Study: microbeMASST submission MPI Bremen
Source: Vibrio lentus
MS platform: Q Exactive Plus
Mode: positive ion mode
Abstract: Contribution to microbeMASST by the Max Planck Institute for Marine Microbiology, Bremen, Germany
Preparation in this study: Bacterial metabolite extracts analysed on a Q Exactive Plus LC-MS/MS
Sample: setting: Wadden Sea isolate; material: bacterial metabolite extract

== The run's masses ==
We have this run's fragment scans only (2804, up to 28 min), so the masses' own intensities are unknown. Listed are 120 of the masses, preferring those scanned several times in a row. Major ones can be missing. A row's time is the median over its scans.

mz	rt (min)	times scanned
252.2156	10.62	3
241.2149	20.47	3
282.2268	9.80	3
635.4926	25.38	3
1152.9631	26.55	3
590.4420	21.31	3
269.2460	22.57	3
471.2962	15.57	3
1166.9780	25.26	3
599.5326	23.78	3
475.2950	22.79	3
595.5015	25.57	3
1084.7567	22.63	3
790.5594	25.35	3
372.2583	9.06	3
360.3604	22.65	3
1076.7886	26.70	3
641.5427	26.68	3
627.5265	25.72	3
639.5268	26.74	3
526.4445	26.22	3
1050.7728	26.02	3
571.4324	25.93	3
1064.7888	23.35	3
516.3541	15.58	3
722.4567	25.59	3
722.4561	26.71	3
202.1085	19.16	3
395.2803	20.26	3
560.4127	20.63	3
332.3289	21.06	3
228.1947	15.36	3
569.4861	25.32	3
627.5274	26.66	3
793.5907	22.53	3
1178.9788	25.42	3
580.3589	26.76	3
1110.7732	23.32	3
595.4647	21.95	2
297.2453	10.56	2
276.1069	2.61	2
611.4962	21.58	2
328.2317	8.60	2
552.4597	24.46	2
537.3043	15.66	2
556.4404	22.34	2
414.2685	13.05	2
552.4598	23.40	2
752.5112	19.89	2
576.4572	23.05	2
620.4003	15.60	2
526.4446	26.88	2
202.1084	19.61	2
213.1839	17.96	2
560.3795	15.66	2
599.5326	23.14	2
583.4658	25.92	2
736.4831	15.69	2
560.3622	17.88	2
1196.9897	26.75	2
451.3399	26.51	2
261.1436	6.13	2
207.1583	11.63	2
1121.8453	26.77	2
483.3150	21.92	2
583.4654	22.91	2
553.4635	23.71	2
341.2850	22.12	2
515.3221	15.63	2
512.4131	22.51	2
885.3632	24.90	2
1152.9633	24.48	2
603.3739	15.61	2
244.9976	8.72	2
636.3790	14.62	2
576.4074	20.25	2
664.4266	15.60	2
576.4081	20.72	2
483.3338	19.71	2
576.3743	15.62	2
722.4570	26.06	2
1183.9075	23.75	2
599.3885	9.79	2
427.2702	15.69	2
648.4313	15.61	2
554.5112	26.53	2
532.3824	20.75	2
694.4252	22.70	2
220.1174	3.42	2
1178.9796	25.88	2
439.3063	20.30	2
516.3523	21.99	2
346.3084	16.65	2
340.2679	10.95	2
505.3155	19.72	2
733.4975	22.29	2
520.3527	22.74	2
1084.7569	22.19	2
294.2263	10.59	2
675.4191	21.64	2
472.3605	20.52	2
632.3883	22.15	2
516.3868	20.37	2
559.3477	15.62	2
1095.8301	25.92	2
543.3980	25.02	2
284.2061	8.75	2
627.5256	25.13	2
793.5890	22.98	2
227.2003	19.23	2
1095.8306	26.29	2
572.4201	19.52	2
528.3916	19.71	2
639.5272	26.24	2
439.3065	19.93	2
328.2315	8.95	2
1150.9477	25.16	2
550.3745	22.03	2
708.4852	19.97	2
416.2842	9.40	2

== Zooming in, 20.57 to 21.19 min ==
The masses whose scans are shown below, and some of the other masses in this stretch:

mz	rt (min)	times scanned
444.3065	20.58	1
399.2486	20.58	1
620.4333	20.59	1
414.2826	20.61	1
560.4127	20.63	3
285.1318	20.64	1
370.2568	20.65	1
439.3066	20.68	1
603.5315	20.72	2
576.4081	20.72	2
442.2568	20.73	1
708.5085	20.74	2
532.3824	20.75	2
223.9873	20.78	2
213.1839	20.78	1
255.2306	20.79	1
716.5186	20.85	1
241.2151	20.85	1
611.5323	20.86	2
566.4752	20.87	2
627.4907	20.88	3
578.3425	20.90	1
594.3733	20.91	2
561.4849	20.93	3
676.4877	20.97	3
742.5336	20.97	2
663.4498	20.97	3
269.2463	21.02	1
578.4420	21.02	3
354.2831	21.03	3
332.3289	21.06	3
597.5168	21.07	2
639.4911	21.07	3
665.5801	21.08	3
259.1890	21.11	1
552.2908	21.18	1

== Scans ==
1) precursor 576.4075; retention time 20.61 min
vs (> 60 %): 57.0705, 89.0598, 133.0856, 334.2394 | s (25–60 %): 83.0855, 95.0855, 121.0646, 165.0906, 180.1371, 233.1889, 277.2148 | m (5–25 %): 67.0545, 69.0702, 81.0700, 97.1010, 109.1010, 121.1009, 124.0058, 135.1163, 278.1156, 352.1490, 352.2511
The ion is C30H58NO9+. A better scan would help confirm this.
Peak assignments: 277.2148: C18H29O2+ | 233.1889: C16H25O+ | 180.1371: C11H18NO+ | 165.0906: C10H13O2+ | 135.1163: C10H15+ | 133.0856: C6H13O3+ | 121.1009: C9H13+ | 121.0646: C8H9O+ | 109.1010: C8H13+ | 97.1010: C7H13+ | 95.0855: C7H11+ | 89.0598: C4H9O2+ | 83.0855: C6H11+ | 81.0700: C6H9+ | 69.0702: C5H9+ | 67.0545: C5H7+ | 57.0705: C4H9+

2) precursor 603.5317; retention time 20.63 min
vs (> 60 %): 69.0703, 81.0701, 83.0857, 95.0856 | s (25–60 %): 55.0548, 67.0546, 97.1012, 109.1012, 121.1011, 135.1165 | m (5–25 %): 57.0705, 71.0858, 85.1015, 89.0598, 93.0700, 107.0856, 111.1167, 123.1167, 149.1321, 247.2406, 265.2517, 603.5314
Ion C39H71O4+, likely [M+H-H2O]+ of C39H72O5; structure open. Likely class: Glycerolipids.
Peak assignments: 603.5314: C39H71O4+ (precursor) | 265.2517: C18H33O+ | 149.1321: C11H17+ | 135.1165: C10H15+ | 123.1167: C9H15+ | 121.1011: C9H13+ | 111.1167: C8H15+ | 109.1012: C8H13+ | 107.0856: C8H11+ | 97.1012: C7H13+ | 95.0856: C7H11+ | 93.0700: C7H9+ | 85.1015: C6H13+ | 83.0857: C6H11+ | 81.0701: C6H9+ | 71.0858: C5H11+ | 69.0703: C5H9+ | 67.0546: C5H7+ | 57.0705: C4H9+ | 55.0548: C4H7+

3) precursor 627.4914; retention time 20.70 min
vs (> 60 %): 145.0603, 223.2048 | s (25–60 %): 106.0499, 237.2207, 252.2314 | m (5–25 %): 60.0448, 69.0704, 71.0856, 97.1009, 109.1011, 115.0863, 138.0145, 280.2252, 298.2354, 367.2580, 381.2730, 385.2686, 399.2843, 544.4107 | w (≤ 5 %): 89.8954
Ion C35H67N2O7+, likely [M+H]+ of C35H66N2O7; structure open. Likely class: Carboxylic acids and derivatives.
Ranked candidates for C35H66N2O7 [M+H]+: CC(C)CCCCCCCCCCCC(=O)OC(CCCCCCCCCC(C)C)CC(=O)NCC(=O)NC(CO)C(=O)O (in silico): 11% | CCCCCCCCCCCCCCC(=O)OC(CCCCCCC)CCCCCCC(=O)NCC(=O)NC(CO)C(=O)O: 7% | not listed: 82%
Peak assignments: 399.2843: C21H39N2O5+ | 385.2686: C20H37N2O5+ | 381.2730: C21H37N2O4+ | 367.2580: C20H35N2O4+ | 252.2314: C16H30NO+ | 237.2207: C16H29O+ | 223.2048: C15H27O+ | 145.0603: C5H9N2O3+ | 115.0863: C5H11N2O+ | 109.1011: C8H13+ | 106.0499: C3H8NO3+ | 97.1009: C7H13+ | 71.0856: C5H11+ | 69.0704: C5H9+ | 60.0448: C2H6NO+

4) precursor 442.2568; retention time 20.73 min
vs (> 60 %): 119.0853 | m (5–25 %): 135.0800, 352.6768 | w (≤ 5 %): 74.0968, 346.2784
Ion formula probably C26H36NO5+.
Peak assignments: 135.0800: C9H11O+ | 119.0853: C9H11+ | 74.0968: C4H12N+

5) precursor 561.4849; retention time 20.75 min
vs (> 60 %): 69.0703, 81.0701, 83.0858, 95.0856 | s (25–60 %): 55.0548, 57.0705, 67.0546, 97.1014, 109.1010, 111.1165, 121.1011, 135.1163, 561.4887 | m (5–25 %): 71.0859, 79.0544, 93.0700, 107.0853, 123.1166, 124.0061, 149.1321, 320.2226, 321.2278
The ion is C36H65O4+.
Ranked candidates for C36H66O5 [M+H-H2O]+: CCCCCCC(O)CC=CCCCCCCCC(=O)OC(=O)CCCCCCCC=CCC(O)CCCCCC: 4% | CCCCCC=CCC(CCCCCCCCC(=O)O)OC(CC=CCCCCC)CCCCCCCCC(=O)O: 4% | CCCCCCC(CC=CCCCCCCCC(=O)O)OC(CC=CCCCCCCCC(=O)O)CCCCCC: 4% | CCCCCCC(O)CC=CCCCCCCCC(=O)OC(CC=CCCCCCCCC(=O)O)CCCCCC: 3% | not listed: 85%
Peak assignments: 561.4887: C36H65O4+ (precursor) | 149.1321: C11H17+ | 135.1163: C10H15+ | 123.1166: C9H15+ | 121.1011: C9H13+ | 111.1165: C8H15+ | 109.1010: C8H13+ | 107.0853: C8H11+ | 97.1014: C7H13+ | 95.0856: C7H11+ | 93.0700: C7H9+ | 83.0858: C6H11+ | 81.0701: C6H9+ | 79.0544: C6H7+ | 71.0859: C5H11+ | 69.0703: C5H9+ | 67.0546: C5H7+ | 57.0705: C4H9+ | 55.0548: C4H7+

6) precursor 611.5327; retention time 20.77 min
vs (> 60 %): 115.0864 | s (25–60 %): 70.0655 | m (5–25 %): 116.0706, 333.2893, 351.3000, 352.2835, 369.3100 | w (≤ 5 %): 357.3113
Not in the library, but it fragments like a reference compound (CCCCCCCCCCCCCCC(=O)OC(CCCCCCC)CCCCCCC(=O)NC(CCCN)C(=O)O) offset by +14.0157 = +CH2. Ion C36H71N2O5+, neutral C36H70N2O5. Likely change: one more CH2 (methylated form or homolog). Treat the relationship as a lead only.
Peak assignments: 369.3100: C21H41N2O3+ | 357.3113: C20H41N2O3+ | 352.2835: C21H38NO3+ | 351.3000: C21H39N2O2+ | 333.2893: C21H37N2O+ | 116.0706: C5H10NO2+ | 115.0864: C5H11N2O+ | 70.0655: C4H8N+

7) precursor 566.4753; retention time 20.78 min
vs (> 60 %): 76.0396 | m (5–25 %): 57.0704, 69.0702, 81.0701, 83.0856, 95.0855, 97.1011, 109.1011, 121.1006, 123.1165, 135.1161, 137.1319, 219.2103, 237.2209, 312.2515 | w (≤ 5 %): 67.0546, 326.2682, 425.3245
The ion is C34H64NO5+. Likely class: Carboxylic acids and derivatives.
Peak assignments: 425.3245: C25H45O5+ | 326.2682: C19H36NO3+ | 237.2209: C16H29O+ | 219.2103: C16H27+ | 137.1319: C10H17+ | 135.1161: C10H15+ | 123.1165: C9H15+ | 121.1006: C9H13+ | 109.1011: C8H13+ | 97.1011: C7H13+ | 95.0855: C7H11+ | 83.0856: C6H11+ | 81.0701: C6H9+ | 76.0396: C2H6NO2+ | 69.0702: C5H9+ | 67.0546: C5H7+ | 57.0704: C4H9+

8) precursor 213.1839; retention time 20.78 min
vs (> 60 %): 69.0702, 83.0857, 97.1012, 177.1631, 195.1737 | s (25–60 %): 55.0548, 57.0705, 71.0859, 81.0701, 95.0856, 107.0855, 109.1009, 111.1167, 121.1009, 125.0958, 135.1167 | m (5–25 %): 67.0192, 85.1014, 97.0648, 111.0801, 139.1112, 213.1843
The ion is C13H25O2+.
Ranked candidates: 13-Hydroxytridecanoic acid, O=C(O)CCCCCCCCCCCCO as [M+H-H2O]+: 4% | delta-Tridecalactone, CCCCCCCCC1CCCC(=O)O1 as [M+H]+: 4% | 8-hydroxytridecanoic acid, CCCCCC(O)CCCCCCC(=O)O as [M+H-H2O]+: 3% | not listed: 89%
Peak assignments: 213.1843: C13H25O2+ (precursor) | 195.1737: C13H23O+ (loss of H2O) | 177.1631: C13H21+ (loss of 2 H2O) | 139.1112: C9H15O+ (loss of C4H10O) | 135.1167: C10H15+ | 125.0958: C8H13O+ (loss of C5H12O) | 111.1167: C8H15+ | 111.0801: C7H11O+ | 109.1009: C8H13+ | 107.0855: C8H11+ | 97.1012: C7H13+ | 97.0648: C6H9O+ | 95.0856: C7H11+ | 85.1014: C6H13+ | 83.0857: C6H11+ | 81.0701: C6H9+ | 71.0859: C5H11+ | 69.0702: C5H9+ | 57.0705: C4H9+ | 55.0548: C4H7+

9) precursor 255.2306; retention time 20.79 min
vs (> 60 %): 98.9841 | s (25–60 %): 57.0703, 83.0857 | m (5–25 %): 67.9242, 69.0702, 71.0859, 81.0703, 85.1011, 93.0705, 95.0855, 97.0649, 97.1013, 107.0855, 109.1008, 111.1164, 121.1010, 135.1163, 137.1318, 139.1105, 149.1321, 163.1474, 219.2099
The ion is C16H31O2+. Likely class: Fatty Acyls.
Peak assignments: 219.2099: C16H27+ (loss of 2 H2O) | 137.1318: C10H17+ | 135.1163: C10H15+ | 121.1010: C9H13+ | 111.1164: C8H15+ | 109.1008: C8H13+ | 107.0855: C8H11+ | 97.1013: C7H13+ | 97.0649: C6H9O+ | 95.0855: C7H11+ | 93.0705: C7H9+ | 85.1011: C6H13+ | 83.0857: C6H11+ | 81.0703: C6H9+ | 71.0859: C5H11+ | 69.0702: C5H9+ | 57.0703: C4H9+

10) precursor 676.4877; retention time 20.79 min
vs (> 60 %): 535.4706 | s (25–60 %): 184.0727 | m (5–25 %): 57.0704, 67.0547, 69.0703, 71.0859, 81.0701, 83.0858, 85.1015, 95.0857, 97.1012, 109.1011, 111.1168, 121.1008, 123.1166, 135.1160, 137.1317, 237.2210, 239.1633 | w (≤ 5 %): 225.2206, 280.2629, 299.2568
The ion is C36H71NO8P+. Likely class: Glycerophospholipids.
Peak assignments: 535.4706: C34H63O4+ | 299.2568: C18H35O3+ | 280.2629: C18H34NO+ | 239.1633: C14H23O3+ | 237.2210: C16H29O+ | 225.2206: C15H29O+ | 184.0727: C5H15NO4P+ | 137.1317: C10H17+ | 135.1160: C10H15+ | 123.1166: C9H15+ | 121.1008: C9H13+ | 111.1168: C8H15+ | 109.1011: C8H13+ | 97.1012: C7H13+ | 95.0857: C7H11+ | 85.1015: C6H13+ | 83.0858: C6H11+ | 81.0701: C6H9+ | 71.0859: C5H11+ | 69.0703: C5H9+ | 67.0547: C5H7+ | 57.0704: C4H9+

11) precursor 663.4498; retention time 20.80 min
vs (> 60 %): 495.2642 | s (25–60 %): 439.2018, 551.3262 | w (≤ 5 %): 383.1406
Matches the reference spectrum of Tris(2,4-di-tert-butylphenyl)phosphate. Formula C42H63O4P, ion [M+H]+, structure CC(C)(C)c1ccc(OP(=O)(Oc2ccc(C(C)(C)C)cc2C(C)(C)C)Oc2ccc(C(C)(C)C)cc2C(C)(C)C)c(C(C)(C)C)c1. Regioisomers cannot be ruled out by MS2. (Organic acids and derivatives > Organic phosphoric acids and derivatives).
Peak assignments: 551.3262: C34H48O4P+ | 495.2642: C30H40O4P+ | 439.2018: C26H32O4P+ | 383.1406: C22H24O4P+

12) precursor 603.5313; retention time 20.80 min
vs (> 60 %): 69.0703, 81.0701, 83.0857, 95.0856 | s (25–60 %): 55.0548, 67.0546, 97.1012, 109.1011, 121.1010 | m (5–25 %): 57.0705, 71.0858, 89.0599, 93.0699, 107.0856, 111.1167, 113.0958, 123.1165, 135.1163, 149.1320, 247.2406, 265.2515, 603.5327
Ion C39H71O4+, likely [M+H-H2O]+ of C39H72O5; structure open. Likely class: Glycerolipids.
Peak assignments: 603.5327: C39H71O4+ (precursor) | 265.2515: C18H33O+ | 149.1320: C11H17+ | 135.1163: C10H15+ | 123.1165: C9H15+ | 121.1010: C9H13+ | 113.0958: C7H13O+ | 111.1167: C8H15+ | 109.1011: C8H13+ | 107.0856: C8H11+ | 97.1012: C7H13+ | 95.0856: C7H11+ | 93.0699: C7H9+ | 83.0857: C6H11+ | 81.0701: C6H9+ | 71.0858: C5H11+ | 69.0703: C5H9+ | 67.0546: C5H7+ | 57.0705: C4H9+ | 55.0548: C4H7+

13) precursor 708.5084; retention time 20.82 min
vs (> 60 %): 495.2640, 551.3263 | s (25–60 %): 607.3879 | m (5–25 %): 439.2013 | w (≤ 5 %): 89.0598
Candidate ion formulas, none certain: C44H71NO4P+ 0.15.

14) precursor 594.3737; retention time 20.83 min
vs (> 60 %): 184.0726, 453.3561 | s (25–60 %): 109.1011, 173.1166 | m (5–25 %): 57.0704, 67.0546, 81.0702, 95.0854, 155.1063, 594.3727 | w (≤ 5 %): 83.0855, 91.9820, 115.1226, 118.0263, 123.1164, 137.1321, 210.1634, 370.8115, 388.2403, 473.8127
The ion is C29H57NO9P+. Likely class: Glycerophospholipids.
Peak assignments: 594.3727: C29H57NO9P+ (precursor) | 453.3561: C27H49O5+ | 184.0726: C5H15NO4P+ | 173.1166: C9H17O3+ | 155.1063: C9H15O2+ | 137.1321: C10H17+ | 123.1164: C9H15+ | 109.1011: C8H13+ | 95.0854: C7H11+ | 81.0702: C6H9+ | 67.0546: C5H7+ | 57.0704: C4H9+

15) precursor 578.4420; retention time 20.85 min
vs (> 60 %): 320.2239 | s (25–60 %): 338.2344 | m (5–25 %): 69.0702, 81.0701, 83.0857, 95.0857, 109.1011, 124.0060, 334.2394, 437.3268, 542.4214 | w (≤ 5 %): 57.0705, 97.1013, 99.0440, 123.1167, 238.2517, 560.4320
Ion C31H64NO6S+, likely [M+H]+ of C31H63NO6S; structure open. Likely class: Fatty Acyls.
Ranked candidates for C31H63NO6S [M+H]+: CCCCCCCCCCCCCC(O)C(=O)NC(CS(=O)(=O)O)C(O)CCCCCCCCCCCCC: 12% | CC(C)CCCCCCCCCCC(O)C(=O)NC(CS(=O)(=O)O)C(O)CCCCCCCCCCC(C)C (in silico): 8% | not listed: 80%
Peak assignments: 560.4320: C31H62NO5S+ (loss of H2O) | 542.4214: C31H60NO4S+ (loss of 2 H2O) | 338.2344: C16H36NO4S+ | 334.2394: C17H36NO3S+ | 320.2239: C16H34NO3S+ | 124.0060: C2H6NO3S+ | 109.1011: C8H13+ | 95.0857: C7H11+ | 83.0857: C6H11+ | 81.0701: C6H9+ | 69.0702: C5H9+

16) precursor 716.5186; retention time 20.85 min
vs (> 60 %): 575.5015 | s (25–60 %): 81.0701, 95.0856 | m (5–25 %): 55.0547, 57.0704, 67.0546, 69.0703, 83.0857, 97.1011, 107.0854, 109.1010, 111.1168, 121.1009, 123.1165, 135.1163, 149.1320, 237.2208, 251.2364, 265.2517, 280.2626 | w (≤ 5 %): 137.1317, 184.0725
PE 34:2, C39H74NO8P, [M+H]+; phosphatidylethanolamine by its class-specific fragments.
Peak assignments: 575.5015: C37H67O4+ | 280.2626: C18H34NO+ | 265.2517: C18H33O+ | 251.2364: C17H31O+ | 237.2208: C16H29O+ | 149.1320: C11H17+ | 137.1317: C10H17+ | 135.1163: C10H15+ | 123.1165: C9H15+ | 121.1009: C9H13+ | 111.1168: C8H15+ | 109.1010: C8H13+ | 107.0854: C8H11+ | 97.1011: C7H13+ | 95.0856: C7H11+ | 83.0857: C6H11+ | 81.0701: C6H9+ | 69.0703: C5H9+ | 67.0546: C5H7+ | 57.0704: C4H9+ | 55.0547: C4H7+

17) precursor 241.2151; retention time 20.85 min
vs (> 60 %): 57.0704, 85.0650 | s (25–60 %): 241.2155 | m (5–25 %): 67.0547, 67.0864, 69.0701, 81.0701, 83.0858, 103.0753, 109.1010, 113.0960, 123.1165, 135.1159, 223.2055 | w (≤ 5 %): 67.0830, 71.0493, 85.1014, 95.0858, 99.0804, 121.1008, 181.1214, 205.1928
The ion is C15H29O2+.
Peak assignments: 241.2155: C15H29O2+ (precursor) | 223.2055: C15H27O+ (loss of H2O) | 123.1165: C9H15+ | 121.1008: C9H13+ | 113.0960: C7H13O+ | 109.1010: C8H13+ | 103.0753: C5H11O2+ | 85.0650: C5H9O+ | 83.0858: C6H11+ | 81.0701: C6H9+ | 71.0493: C4H7O+ | 69.0701: C5H9+ | 67.0547: C5H7+ | 57.0704: C4H9+

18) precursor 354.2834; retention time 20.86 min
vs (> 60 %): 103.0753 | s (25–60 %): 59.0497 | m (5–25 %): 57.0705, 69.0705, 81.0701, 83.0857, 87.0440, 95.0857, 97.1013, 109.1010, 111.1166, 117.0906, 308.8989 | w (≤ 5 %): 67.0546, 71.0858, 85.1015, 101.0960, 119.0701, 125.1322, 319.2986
Ion C17H40NO6+, likely [M+NH4]+ of C17H36O6; structure open.
Ranked candidates for C17H36O6 [M+NH4]+: CCCCOCCOCCOCOCCOCCOCCCC: 34% | CC(C)COCCOCCOCOCCOCCOCC(C)C: 5% | not listed: 61%
Peak assignments: 117.0906: C6H13O2+ | 111.1166: C8H15+ | 109.1010: C8H13+ | 103.0753: C5H11O2+ | 97.1013: C7H13+ | 95.0857: C7H11+ | 87.0440: C4H7O2+ | 85.1015: C6H13+ | 83.0857: C6H11+ | 81.0701: C6H9+ | 69.0705: C5H9+ | 59.0497: C3H7O+ | 57.0705: C4H9+

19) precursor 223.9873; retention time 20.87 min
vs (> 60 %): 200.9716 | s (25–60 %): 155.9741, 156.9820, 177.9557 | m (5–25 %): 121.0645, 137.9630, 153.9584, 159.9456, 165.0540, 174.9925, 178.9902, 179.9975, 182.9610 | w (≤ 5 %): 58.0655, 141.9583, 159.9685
Reads as inorganic or metal-containing ion.

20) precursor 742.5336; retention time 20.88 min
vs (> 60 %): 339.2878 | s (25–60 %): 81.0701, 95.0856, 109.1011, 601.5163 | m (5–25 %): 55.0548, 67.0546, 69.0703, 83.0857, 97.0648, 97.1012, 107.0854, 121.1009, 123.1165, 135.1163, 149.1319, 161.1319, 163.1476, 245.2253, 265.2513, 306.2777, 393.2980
Level 3: PE 36:3 | C41H76NO8P | [M+H]+. Only the total of carbons and double bonds is known.
Peak assignments: 601.5163: C39H69O4+ | 393.2980: C24H41O4+ | 339.2878: C21H39O3+ | 306.2777: C20H36NO+ | 265.2513: C18H33O+ | 245.2253: C18H29+ | 163.1476: C12H19+ | 161.1319: C12H17+ | 149.1319: C11H17+ | 135.1163: C10H15+ | 123.1165: C9H15+ | 121.1009: C9H13+ | 109.1011: C8H13+ | 107.0854: C8H11+ | 97.1012: C7H13+ | 97.0648: C6H9O+ | 95.0856: C7H11+ | 83.0857: C6H11+ | 81.0701: C6H9+ | 69.0703: C5H9+ | 67.0546: C5H7+ | 55.0548: C4H7+

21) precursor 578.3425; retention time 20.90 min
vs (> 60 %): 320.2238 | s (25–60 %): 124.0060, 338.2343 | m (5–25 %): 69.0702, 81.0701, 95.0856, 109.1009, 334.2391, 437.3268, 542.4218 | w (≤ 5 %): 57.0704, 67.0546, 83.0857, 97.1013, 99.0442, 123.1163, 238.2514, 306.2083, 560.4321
The ion is C28H53NO9P+. A better scan would help confirm this.

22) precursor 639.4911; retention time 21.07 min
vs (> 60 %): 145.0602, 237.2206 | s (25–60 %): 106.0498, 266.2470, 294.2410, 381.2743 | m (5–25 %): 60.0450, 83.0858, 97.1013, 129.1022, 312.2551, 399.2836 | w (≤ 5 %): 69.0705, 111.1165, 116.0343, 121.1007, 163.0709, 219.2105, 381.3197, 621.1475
Ion C36H67N2O7+, likely [M+H]+ of C36H66N2O7; structure open. Likely class: Carboxylic acids and derivatives.
Peak assignments: 399.2836: C21H39N2O5+ | 381.2743: C21H37N2O4+ | 266.2470: C17H32NO+ | 237.2206: C16H29O+ | 219.2105: C16H27+ | 145.0602: C5H9N2O3+ | 129.1022: C6H13N2O+ | 121.1007: C9H13+ | 106.0498: C3H8NO3+ | 97.1013: C7H13+ | 83.0858: C6H11+ | 60.0450: C2H6NO+

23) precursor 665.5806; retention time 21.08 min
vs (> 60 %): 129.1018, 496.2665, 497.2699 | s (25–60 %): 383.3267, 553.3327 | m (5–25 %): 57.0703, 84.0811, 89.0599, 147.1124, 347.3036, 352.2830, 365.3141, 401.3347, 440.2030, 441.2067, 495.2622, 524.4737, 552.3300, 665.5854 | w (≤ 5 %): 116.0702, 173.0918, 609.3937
The ion is C40H77N2O5+. A better scan would help confirm this. Some main peaks are unassigned, so the spectrum may be mixed.

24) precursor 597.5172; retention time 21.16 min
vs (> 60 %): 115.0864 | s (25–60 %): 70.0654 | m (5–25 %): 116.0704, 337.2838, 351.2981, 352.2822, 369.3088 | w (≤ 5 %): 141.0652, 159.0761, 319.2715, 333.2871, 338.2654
Ion C35H69N2O5+, likely [M+H]+ of C35H68N2O5; structure open. Likely class: Carboxylic acids and derivatives.
Ranked candidates for C35H68N2O5 [M+H]+: CCCCCCCCCCCCC(CC(=O)NC(CCCN)C(=O)O)OC(=O)CCCCCCCCCCCC(C)C (in silico): 10% | CC(C)CCCCCCCCCCCC(=O)OC(CCCCCCCCCC(C)C)CC(=O)NC(CCCN)C(=O)O (in silico): 5% | CCCCCCCCCCCCCCC(=O)OC(CCCCCCC)CCCCCCC(=O)NC(CCCN)C(=O)O: 3% | 5-amino-2-(9-undecanoyloxynonadecanoylamino)pentanoic acid, CCCCCCCCCCC(=O)OC(CCCCCCCCCC)CCCCCCCC(=O)NC(CCCN)C(=O)O: 3% | not listed: 79%
Peak assignments: 337.2838: C20H37N2O2+ | 116.0704: C5H10NO2+ | 115.0864: C5H11N2O+ | 70.0654: C4H8N+

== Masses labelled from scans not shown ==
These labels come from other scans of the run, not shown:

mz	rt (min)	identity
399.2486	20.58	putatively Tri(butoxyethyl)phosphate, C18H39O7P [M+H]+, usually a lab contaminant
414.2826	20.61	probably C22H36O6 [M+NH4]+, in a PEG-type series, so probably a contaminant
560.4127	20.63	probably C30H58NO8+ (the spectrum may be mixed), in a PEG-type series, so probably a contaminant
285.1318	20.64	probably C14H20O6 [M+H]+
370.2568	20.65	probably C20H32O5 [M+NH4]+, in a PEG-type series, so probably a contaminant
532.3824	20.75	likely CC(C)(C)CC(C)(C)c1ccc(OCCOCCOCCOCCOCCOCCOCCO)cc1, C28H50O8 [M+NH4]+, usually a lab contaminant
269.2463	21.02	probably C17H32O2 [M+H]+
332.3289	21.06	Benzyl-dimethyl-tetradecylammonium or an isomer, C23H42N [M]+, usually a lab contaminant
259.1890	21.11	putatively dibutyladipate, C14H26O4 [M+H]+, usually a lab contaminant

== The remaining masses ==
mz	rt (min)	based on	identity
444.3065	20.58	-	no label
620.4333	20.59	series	probably an ethoxylated polymer, one of a series 44.026 Da apart in neutral mass
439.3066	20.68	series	probably an ethoxylated polymer, one of a series 44.026 Da apart in neutral mass
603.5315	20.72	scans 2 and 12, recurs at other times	probably C39H72O5 [M+H-H2O]+ (perhaps background, or a peak's tail)
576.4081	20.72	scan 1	probably C30H58NO9+, in a PEG-type series, so probably a contaminant
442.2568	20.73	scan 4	tentatively C26H36NO5+
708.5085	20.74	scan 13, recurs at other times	no label (perhaps background, or a peak's tail)
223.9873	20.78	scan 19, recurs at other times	probably an inorganic or metal-containing ion (perhaps background, or a peak's tail)
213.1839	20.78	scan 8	C13H25O2+
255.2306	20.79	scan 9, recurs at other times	C16H31O2+ (perhaps background, or a peak's tail)
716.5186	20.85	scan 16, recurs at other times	PE 34:2, C39H74NO8P [M+H]+ (perhaps background, or a peak's tail)
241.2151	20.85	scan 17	C15H29O2+
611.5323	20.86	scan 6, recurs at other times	C36H71N2O5+ (perhaps background, or a peak's tail)
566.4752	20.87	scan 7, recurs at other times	C34H64NO5+ (perhaps background, or a peak's tail)
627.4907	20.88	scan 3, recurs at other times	probably C35H66N2O7 [M+H]+ (perhaps background, or a peak's tail)
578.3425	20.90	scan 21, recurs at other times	probably C28H53NO9P+ (perhaps background, or a peak's tail)
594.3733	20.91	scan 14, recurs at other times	C29H57NO9P+ (perhaps background, or a peak's tail)
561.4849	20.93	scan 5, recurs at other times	C36H65O4+ (perhaps background, or a peak's tail)
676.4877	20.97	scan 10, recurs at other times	C36H71NO8P+ (perhaps background, or a peak's tail)
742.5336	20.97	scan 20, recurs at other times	PE 36:3, C41H76NO8P [M+H]+ (perhaps background, or a peak's tail)
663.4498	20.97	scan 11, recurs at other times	putatively Tris(2,4-di-tert-butylphenyl)phosphate, C42H63O4P [M+H]+, usually a lab contaminant (perhaps background, or a peak's tail)
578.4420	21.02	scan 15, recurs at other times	probably C31H63NO6S [M+H]+ (perhaps background, or a peak's tail)
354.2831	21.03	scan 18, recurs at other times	probably C17H36O6 [M+NH4]+ (perhaps background, or a peak's tail)
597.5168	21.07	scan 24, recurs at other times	probably C35H68N2O5 [M+H]+ (perhaps background, or a peak's tail)
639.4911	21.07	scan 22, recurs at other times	probably C36H66N2O7 [M+H]+ (perhaps background, or a peak's tail)
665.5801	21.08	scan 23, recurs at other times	probably C40H77N2O5+ (the spectrum may be mixed) (perhaps background, or a peak's tail)
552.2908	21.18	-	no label